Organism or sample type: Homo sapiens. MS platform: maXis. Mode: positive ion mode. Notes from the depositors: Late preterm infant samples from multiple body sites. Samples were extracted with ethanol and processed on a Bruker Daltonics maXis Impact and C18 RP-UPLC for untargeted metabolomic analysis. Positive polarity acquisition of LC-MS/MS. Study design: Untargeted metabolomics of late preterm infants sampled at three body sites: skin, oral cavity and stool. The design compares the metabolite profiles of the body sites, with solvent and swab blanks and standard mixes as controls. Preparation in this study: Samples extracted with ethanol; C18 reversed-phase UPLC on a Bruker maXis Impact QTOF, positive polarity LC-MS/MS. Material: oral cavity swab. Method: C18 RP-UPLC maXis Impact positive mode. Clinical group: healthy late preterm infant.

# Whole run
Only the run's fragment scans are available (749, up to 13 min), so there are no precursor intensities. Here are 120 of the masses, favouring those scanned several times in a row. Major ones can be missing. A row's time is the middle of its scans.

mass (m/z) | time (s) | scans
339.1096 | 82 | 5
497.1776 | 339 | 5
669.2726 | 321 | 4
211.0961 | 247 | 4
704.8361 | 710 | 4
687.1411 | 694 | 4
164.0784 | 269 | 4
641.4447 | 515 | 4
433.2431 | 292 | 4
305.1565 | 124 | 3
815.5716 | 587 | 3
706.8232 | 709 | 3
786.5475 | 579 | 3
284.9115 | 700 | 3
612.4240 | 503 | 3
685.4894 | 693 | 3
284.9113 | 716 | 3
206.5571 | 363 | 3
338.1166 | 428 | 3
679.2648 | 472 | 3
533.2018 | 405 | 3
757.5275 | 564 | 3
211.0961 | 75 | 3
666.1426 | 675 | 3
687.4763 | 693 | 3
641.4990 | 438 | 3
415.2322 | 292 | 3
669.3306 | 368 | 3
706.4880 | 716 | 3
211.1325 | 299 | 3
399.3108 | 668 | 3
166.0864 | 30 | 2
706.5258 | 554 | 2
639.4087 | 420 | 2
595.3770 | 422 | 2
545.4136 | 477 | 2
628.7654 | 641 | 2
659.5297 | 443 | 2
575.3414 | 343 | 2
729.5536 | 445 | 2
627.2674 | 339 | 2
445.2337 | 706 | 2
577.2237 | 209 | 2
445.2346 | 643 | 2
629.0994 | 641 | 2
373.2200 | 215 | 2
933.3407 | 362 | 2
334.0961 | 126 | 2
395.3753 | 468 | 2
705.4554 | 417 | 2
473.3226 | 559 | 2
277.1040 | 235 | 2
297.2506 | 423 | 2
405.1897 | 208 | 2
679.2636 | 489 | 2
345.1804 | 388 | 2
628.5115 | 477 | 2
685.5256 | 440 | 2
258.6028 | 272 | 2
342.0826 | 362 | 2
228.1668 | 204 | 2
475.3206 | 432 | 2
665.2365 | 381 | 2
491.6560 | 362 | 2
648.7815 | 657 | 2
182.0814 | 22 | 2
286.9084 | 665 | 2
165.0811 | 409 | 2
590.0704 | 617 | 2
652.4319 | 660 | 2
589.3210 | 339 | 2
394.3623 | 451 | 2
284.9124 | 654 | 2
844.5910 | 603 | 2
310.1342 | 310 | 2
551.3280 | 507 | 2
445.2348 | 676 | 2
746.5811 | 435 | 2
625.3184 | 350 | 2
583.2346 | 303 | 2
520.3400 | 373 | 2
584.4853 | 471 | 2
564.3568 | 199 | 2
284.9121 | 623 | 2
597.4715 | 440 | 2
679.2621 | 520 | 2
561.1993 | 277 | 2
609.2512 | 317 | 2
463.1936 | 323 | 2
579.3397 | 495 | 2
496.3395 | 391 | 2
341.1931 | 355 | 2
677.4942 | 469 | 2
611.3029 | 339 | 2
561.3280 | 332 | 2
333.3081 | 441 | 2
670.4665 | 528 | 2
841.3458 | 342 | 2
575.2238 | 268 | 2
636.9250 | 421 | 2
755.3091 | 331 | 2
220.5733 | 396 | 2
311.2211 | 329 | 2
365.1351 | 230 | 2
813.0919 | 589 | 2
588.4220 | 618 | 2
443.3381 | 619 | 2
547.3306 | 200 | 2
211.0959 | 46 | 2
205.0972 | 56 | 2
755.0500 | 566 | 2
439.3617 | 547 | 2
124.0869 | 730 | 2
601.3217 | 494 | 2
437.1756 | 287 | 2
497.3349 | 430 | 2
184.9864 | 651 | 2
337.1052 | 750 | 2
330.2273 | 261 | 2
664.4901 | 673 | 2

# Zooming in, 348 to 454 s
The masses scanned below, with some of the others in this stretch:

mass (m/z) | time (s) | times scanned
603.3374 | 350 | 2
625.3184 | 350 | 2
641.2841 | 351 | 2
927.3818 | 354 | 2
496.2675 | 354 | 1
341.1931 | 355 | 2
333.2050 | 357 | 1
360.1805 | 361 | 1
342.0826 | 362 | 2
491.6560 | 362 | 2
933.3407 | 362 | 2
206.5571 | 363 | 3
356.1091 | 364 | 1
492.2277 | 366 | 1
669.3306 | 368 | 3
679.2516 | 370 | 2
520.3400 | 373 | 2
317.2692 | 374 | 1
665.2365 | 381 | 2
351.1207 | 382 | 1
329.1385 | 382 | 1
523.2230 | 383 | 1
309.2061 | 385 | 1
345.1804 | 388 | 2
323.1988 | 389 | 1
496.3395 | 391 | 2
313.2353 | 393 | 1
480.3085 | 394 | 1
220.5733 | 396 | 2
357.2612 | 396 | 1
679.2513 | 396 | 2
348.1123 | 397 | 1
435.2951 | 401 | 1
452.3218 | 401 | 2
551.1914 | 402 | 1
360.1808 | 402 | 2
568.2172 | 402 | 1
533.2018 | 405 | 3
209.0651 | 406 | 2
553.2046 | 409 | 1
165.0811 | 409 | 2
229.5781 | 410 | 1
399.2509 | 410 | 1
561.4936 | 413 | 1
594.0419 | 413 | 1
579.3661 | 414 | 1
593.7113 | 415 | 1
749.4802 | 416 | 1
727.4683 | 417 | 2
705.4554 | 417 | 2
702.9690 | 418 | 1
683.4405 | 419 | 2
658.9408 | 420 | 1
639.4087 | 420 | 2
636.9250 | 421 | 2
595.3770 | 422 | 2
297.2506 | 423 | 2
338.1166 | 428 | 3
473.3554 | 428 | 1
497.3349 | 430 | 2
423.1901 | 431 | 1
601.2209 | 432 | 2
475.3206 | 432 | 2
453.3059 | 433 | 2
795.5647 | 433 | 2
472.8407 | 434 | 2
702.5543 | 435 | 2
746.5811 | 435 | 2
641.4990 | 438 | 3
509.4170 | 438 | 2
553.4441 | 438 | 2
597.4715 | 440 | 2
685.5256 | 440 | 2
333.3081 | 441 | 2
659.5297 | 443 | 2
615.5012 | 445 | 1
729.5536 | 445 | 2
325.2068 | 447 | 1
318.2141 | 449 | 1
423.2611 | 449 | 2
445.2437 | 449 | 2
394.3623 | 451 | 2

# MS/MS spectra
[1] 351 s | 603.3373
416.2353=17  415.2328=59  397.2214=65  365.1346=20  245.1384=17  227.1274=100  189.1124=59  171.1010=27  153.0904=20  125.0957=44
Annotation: Best ion formula, uncertain: C30H51O12+.

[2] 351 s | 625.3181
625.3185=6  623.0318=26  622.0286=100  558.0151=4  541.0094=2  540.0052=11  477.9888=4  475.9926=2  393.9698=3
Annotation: Best ion formula, uncertain: C30H50NaO12+. A better scan would help confirm this. Much of the strong signal is not assigned to this ion.

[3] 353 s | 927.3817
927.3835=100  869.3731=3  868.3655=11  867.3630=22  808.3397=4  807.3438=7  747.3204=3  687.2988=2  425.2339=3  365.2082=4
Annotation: Precursor loses C2H4O2 to 867.3630, C6H12O6 to 747.3204.

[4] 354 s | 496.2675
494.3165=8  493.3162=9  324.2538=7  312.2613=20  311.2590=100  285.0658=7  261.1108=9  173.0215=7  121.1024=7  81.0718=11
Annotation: The ion is C22H43NO9P+. (p = 0.95) Likely class: Glycerophospholipids. A better scan would help confirm this.

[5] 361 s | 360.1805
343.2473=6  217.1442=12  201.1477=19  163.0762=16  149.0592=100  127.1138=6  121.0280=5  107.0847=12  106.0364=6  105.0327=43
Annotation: The ion is C20H26NO5+. A better scan would help confirm this. (p = 0.92)

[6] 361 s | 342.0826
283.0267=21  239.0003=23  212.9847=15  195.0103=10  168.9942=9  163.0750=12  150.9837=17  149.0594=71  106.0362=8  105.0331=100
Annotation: Likely calcium adduct ion: CaC17H19N2OCl+. (p = 0.55)

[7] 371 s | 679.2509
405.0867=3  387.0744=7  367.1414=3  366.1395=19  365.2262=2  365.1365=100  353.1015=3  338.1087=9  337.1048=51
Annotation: C38H40NaO10+; most likely C19H20O5 as [2M+Na]+. No structure assigned. Another ion of the same compound would help confirm this. (p = 0.77)

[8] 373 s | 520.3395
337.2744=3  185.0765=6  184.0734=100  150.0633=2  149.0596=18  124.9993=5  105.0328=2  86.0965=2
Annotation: Peaks explained: 149.0596 C9H9O2+, 124.9993 C2H6O4P+. Likely the lipid LPC 18:2 (C26H50NO7P, [M+H]+). (p = 0.83)

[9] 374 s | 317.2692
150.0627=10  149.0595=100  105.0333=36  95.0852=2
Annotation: C18H37O4+; most likely C18H36O4 as [M+H]+. No structure assigned.

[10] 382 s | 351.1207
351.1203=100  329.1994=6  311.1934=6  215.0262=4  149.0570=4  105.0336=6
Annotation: Fragments: 149.0570 C7H10NaO2+, 105.0336 C7H5O+. Best ion formula, uncertain: C19H20NaO5+.

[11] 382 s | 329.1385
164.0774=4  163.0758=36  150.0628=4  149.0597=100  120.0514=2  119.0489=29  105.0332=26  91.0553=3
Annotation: Assigned ions: 163.0758 C10H11O2+, 149.0597 C9H9O2+, 119.0489 C8H7O+, 105.0332 C7H5O+. [M+H]+ of C19H20O5; best candidate, uncertain: 2-(2-benzoyloxyethoxy)ethyl 4-methylbenzoate, Cc1ccc(C(=O)OCCOCCOC(=O)c2ccccc2)cc1. (p = 0.61).
Candidates for C19H20O5 [M+H]+, with the chance of each:
2-(2-benzoyloxyethoxy)ethyl 4-methylbenzoate, Cc1ccc(C(=O)OCCOCCOC(=O)c2ccccc2)cc1: 61%
none of these: 39%

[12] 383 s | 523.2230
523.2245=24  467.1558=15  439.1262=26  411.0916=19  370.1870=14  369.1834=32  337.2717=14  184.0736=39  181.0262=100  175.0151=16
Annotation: Precursor loses C4H8 to 467.1558.

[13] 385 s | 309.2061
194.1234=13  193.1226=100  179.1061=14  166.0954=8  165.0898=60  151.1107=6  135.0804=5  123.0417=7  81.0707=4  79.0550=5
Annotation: Assigned product ions: 193.1226 C12H17O2+, 179.1061 C11H15O2+, 165.0898 C10H13O2+, 151.1107 C10H15O+. C18H29O4+; most likely C18H28O4 as [M+H]+. No structure assigned. (p = 0.77)

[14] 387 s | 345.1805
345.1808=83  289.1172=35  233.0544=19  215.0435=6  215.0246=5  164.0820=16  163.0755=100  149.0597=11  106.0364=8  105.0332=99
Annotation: Precursor loses C4H8 to 289.1172. C15H31NaO5P+; most likely C15H31O5P as [M+Na]+. No structure assigned. A better scan would help confirm this. (p = 0.73).
Candidates for C15H31O5P [M+Na]+, with the chance of each:
butyl 3-dibutoxyphosphorylpropanoate, CCCCOC(=O)CCP(=O)(OCCCC)OCCCC: 33%
butyl 2-dibutoxyphosphorylpropanoate, CCCCOC(=O)C(C)P(=O)(OCCCC)OCCCC: 5%
none of these: 62%

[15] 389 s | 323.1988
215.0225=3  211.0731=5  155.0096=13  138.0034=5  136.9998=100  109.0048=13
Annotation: Appears at about the same time as scan 14, and the two masses fit one molecule, C15H31O5P, as [M+Na]+ there and [M+H]+ here. Likely butyl 3-dibutoxyphosphorylpropanoate, CCCCOC(=O)CCP(=O)(OCCCC)OCCCC (C15H31O5P, [M+H]+). (p = 0.72).
Candidates for C15H31O5P [M+H]+, with the chance of each:
butyl 3-dibutoxyphosphorylpropanoate, CCCCOC(=O)CCP(=O)(OCCCC)OCCCC: 72%
none of these: 28%

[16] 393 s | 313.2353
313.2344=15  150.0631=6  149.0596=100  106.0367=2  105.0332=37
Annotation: Formula candidates: C18H33O4+, score 0.34; C16H34NaO4+, score 0.09.

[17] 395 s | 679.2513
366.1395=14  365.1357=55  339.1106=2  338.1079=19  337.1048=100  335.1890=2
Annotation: Best ion formula, uncertain: C38H40NaO10+. Another ion of the same compound would help confirm this. (p = 0.67)

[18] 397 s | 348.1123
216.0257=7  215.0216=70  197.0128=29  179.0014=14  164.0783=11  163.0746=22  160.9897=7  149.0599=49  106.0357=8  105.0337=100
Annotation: Not annotated.

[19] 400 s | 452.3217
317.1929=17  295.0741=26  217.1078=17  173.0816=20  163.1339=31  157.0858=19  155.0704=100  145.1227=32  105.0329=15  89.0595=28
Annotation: [M+NH4]+ of C22H42O8; best candidate, uncertain: Bis[2-(2-butoxyethoxy)ethyl] hexandioate, CCCCOCCOCCOC(=O)CCCCC(=O)OCCOCCOCCCC. (p = 0.66).
Candidates for C22H42O8 [M+NH4]+, with the chance of each:
Bis[2-(2-butoxyethoxy)ethyl] hexandioate, CCCCOCCOCCOC(=O)CCCCC(=O)OCCOCCOCCCC: 66%
bis[2-[2-(2-methylpropoxy)ethoxy]ethyl] hexanedioate, CC(C)COCCOCCOC(=O)CCCCC(=O)OCCOCCOCC(C)C: 5%
none of these: 29%

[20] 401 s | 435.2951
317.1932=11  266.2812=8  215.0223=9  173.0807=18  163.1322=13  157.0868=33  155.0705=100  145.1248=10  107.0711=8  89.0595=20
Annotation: Appears at about the same time as scan 19, and together they fit one molecule, C22H42O8, as [M+NH4]+ there and [M+H]+ here. C22H42O8, [M+H]+: Bis[2-(2-butoxyethoxy)ethyl] hexandioate or an isomer (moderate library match). CCCCOCCOCCOC(=O)CCCCC(=O)OCCOCCOCCCC

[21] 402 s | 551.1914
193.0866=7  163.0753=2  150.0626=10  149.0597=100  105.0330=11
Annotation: The ion is C30H31O10+. (p = 0.94) Likely class: Benzene and substituted derivatives. A better scan would help confirm this.

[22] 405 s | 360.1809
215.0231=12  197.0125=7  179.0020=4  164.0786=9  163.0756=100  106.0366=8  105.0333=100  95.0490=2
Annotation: Peaks explained: 163.0756 C10H11O2+, 105.0333 C7H5O+. [M+NH4]+ of C20H22O5; best candidate, uncertain: Di(propylene glycol) dibenzoate, CC(COCC(C)OC(=O)c1ccccc1)OC(=O)c1ccccc1. (p = 0.62).
Candidates for C20H22O5 [M+NH4]+, with the chance of each:
Di(propylene glycol) dibenzoate, CC(COCC(C)OC(=O)c1ccccc1)OC(=O)c1ccccc1: 62%
2-(2-benzoyloxypropoxy)propyl benzoate, CC(COC(=O)c1ccccc1)OCC(C)OC(=O)c1ccccc1: 14%
2-(1-benzoyloxypropan-2-yloxy)propyl benzoate, CC(COC(=O)c1ccccc1)OC(C)COC(=O)c1ccccc1: 6%
3-(3-benzoyloxypropoxy)propyl benzoate, O=C(OCCCOCCCOC(=O)c1ccccc1)c1ccccc1: 4%
none of these: 14%

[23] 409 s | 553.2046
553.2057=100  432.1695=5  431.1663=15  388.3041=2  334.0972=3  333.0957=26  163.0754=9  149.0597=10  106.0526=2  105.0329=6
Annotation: C28H34NaO10+; most likely C28H34O10 as [M+Na]+. No structure assigned. (p = 0.74).
Candidates for C28H34O10 [M+Na]+, with the chance of each:
bis[2-(2-benzoyloxyethoxy)ethyl] hexanedioate, O=C(CCCCC(=O)OCCOCCOC(=O)c1ccccc1)OCCOCCOC(=O)c1ccccc1: 7%
O=C(CCC(=O)OCCOCCOC(=O)c1ccccc1)OCCCOCCCOC(=O)c1ccccc1 (in silico): 4%
none of these: 89%

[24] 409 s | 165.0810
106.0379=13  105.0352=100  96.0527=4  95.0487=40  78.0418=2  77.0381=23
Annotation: Best ion formula, uncertain: C10H11O2+. What was isolated is the M+2 isotope of that ion.

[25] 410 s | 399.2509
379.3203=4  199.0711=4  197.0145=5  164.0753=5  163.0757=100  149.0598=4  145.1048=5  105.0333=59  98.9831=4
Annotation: [M+H]+ of C18H39O7P; best candidate, uncertain: Tri(butoxyethyl)phosphate, CCCCOCCOP(=O)(OCCOCCCC)OCCOCCCC. A better scan would help confirm this. (p = 0.69).
Candidates for C18H39O7P [M+H]+, with the chance of each:
Tri(butoxyethyl)phosphate, CCCCOCCOP(=O)(OCCOCCCC)OCCOCCCC: 74%
tris[1-(2-methylpropoxy)ethyl] phosphate, CC(C)COC(C)OP(=O)(OC(C)OCC(C)C)OC(C)OCC(C)C: 3%
tris[2-(2-methylpropoxy)ethyl] phosphate, CC(C)COCCOP(=O)(OCCOCC(C)C)OCCOCC(C)C: 3%
none of these: 20%

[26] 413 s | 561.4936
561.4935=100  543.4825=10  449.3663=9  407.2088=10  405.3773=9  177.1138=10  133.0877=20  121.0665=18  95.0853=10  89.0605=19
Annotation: Precursor loses H2O to 543.4825. Small ions: 89.0605 C4H9O2+.

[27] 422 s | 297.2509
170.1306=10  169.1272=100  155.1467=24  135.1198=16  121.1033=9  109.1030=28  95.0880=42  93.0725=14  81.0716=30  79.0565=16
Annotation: Not annotated.

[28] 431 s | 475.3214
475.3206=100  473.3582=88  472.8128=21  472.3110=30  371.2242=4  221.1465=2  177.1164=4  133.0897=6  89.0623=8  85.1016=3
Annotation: Best ion formula, uncertain: C27H43N2O5+. This spectrum alone may not be enough to confirm it. Much of the strong signal is not assigned to this ion.

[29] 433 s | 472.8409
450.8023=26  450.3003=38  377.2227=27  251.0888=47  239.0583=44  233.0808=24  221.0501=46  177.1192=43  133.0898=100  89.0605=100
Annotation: Small ions: 89.0605 C4H9O2+.

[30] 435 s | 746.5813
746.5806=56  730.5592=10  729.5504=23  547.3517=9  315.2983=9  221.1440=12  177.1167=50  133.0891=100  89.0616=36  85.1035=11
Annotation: Precursor loses NH3 to 729.5504.

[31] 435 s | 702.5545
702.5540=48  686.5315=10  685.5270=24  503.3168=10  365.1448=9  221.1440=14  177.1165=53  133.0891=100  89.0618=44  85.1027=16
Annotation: Precursor loses NH3 to 685.5270. Small ions: 85.1027 C6H13+.

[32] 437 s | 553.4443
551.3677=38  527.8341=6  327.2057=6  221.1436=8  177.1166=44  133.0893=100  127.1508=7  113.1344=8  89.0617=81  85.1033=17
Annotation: Best ion formula, uncertain: C28H61N2O8+. Another ion of the same compound would help confirm this. Much of the strong signal is not assigned to this ion.

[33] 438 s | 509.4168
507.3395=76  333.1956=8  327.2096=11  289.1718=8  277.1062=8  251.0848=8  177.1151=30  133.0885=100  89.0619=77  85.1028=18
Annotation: Small ions: 85.1028 C6H13+.

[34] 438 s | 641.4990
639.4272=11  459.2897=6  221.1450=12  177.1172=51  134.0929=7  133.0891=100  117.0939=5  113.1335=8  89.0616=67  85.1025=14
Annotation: Small ions: 113.1335 C8H17+, 85.1025 C6H13+.

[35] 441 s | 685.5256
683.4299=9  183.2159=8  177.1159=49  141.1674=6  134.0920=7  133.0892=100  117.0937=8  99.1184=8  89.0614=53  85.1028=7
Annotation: Small ions: 99.1184 C7H15+, 85.1028 C6H13+.

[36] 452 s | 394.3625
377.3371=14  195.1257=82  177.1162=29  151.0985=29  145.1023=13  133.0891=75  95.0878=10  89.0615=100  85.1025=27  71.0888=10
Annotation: Precursor loses NH3 to 377.3371. Small ions: 85.1025 C6H13+.

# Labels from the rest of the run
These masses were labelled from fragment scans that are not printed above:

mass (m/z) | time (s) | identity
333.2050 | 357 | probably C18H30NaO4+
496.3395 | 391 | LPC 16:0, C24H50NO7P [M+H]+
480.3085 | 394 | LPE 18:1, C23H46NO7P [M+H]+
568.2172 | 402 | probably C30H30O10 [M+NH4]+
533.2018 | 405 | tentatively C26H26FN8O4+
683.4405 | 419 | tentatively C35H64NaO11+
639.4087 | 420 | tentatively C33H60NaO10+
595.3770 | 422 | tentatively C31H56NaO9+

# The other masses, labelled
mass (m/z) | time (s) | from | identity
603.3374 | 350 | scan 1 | tentatively C30H51O12+
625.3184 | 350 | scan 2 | tentatively C30H50NaO12+ (the spectrum may be mixed)
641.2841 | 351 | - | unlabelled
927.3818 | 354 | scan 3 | unlabelled
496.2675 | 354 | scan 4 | probably C22H43NO9P+
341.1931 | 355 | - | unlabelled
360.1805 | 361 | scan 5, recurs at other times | probably C20H26NO5+ (perhaps background, or a peak's tail)
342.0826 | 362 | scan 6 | probably a calcium adduct ion
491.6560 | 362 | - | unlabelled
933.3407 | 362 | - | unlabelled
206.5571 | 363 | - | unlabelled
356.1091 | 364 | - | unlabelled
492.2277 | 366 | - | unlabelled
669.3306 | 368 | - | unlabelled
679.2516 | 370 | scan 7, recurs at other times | probably C19H20O5 [2M+Na]+ (perhaps background, or a peak's tail)
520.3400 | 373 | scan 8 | likely LPC 18:2, C26H50NO7P [M+H]+
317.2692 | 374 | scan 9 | probably C18H36O4 [M+H]+
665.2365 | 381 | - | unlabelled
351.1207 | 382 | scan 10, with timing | probably [M+Na]+ of the molecule that gives 329.1385 (tentatively 2-(2-benzoyloxyethoxy)ethyl 4-methylbenzoate), usually a lab contaminant
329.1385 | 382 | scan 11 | tentatively 2-(2-benzoyloxyethoxy)ethyl 4-methylbenzoate, C19H20O5 [M+H]+, usually a lab contaminant
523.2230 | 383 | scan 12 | unlabelled
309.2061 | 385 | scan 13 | probably C18H28O4 [M+H]+
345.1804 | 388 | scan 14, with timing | probably [M+Na]+ of the molecule that gives 323.1988 (likely butyl 3-dibutoxyphosphorylpropanoate), usually a lab contaminant
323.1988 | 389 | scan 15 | likely butyl 3-dibutoxyphosphorylpropanoate, C15H31O5P [M+H]+, usually a lab contaminant
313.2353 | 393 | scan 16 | unlabelled
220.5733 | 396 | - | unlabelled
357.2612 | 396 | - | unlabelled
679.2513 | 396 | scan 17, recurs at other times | tentatively C38H40NaO10+ (perhaps background, or a peak's tail)
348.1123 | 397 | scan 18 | unlabelled
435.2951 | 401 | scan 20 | tentatively Bis[2-(2-butoxyethoxy)ethyl] hexandioate or an isomer, C22H42O8 [M+H]+, usually a lab contaminant
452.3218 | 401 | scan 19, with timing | probably [M+NH4]+ of the molecule that gives 435.2951 (tentatively Bis[2-(2-butoxyethoxy)ethyl] hexandioate or an isomer), usually a lab contaminant
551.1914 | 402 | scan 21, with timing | probably [M+H]+ of the molecule that gives 568.2172 (C30H30O10)
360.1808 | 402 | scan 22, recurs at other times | tentatively Di(propylene glycol) dibenzoate, C20H22O5 [M+NH4]+, usually a lab contaminant (perhaps background, or a peak's tail)
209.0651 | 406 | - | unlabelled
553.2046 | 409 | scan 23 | probably C28H34O10 [M+Na]+
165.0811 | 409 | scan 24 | perhaps an isotope peak of C10H11O2+
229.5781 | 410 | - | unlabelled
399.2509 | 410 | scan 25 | tentatively Tri(butoxyethyl)phosphate, C18H39O7P [M+H]+, usually a lab contaminant
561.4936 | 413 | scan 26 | unlabelled
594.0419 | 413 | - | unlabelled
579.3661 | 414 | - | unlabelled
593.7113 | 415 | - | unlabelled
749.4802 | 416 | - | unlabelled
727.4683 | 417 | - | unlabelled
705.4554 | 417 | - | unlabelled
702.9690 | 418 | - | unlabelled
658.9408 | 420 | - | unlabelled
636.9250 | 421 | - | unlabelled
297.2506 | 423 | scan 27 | unlabelled
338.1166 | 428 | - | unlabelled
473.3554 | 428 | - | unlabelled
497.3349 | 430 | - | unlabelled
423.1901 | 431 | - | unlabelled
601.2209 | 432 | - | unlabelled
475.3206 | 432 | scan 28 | tentatively C27H43N2O5+ (the spectrum may be mixed)
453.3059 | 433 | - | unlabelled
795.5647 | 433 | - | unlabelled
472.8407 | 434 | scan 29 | unlabelled
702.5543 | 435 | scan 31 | unlabelled
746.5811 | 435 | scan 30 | unlabelled
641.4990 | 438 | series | probably a PEG-type polymer or detergent, one of a series 44.026 Da apart in neutral mass
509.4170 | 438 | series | probably a PEG-type polymer or detergent, one of a series 44.026 Da apart in neutral mass
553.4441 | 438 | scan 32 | tentatively C28H61N2O8+ (the spectrum may be mixed)
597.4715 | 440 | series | probably a PEG-type polymer or detergent, one of a series 44.026 Da apart in neutral mass
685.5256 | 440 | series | probably a PEG-type polymer or detergent, one of a series 44.026 Da apart in neutral mass
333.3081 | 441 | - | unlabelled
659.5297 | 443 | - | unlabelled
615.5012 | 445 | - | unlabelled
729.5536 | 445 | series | probably a PEG-type polymer or detergent, one of a series 44.026 Da apart in neutral mass
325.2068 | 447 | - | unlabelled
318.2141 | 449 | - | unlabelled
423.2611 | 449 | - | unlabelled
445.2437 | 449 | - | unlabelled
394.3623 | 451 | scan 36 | unlabelled

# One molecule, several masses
- At 382 s, 2 masses probably come from one molecule, tentatively 2-(2-benzoyloxyethoxy)ethyl 4-methylbenzoate (C19H20O5), usually a lab contaminant: 329.1385 [M+H]+ and 351.1207 [M+Na]+.
- At 389 s, 2 masses probably come from one molecule, likely butyl 3-dibutoxyphosphorylpropanoate (C15H31O5P), usually a lab contaminant: 323.1988 [M+H]+ and 345.1804 [M+Na]+.
- At 401 s, 2 masses probably come from one molecule, tentatively Bis[2-(2-butoxyethoxy)ethyl] hexandioate or an isomer (C22H42O8), usually a lab contaminant: 435.2951 [M+H]+ and 452.3218 [M+NH4]+.
- At 402 s, 2 masses probably come from one molecule, C30H30O10: 568.2172 [M+NH4]+ and 551.1914 [M+H]+.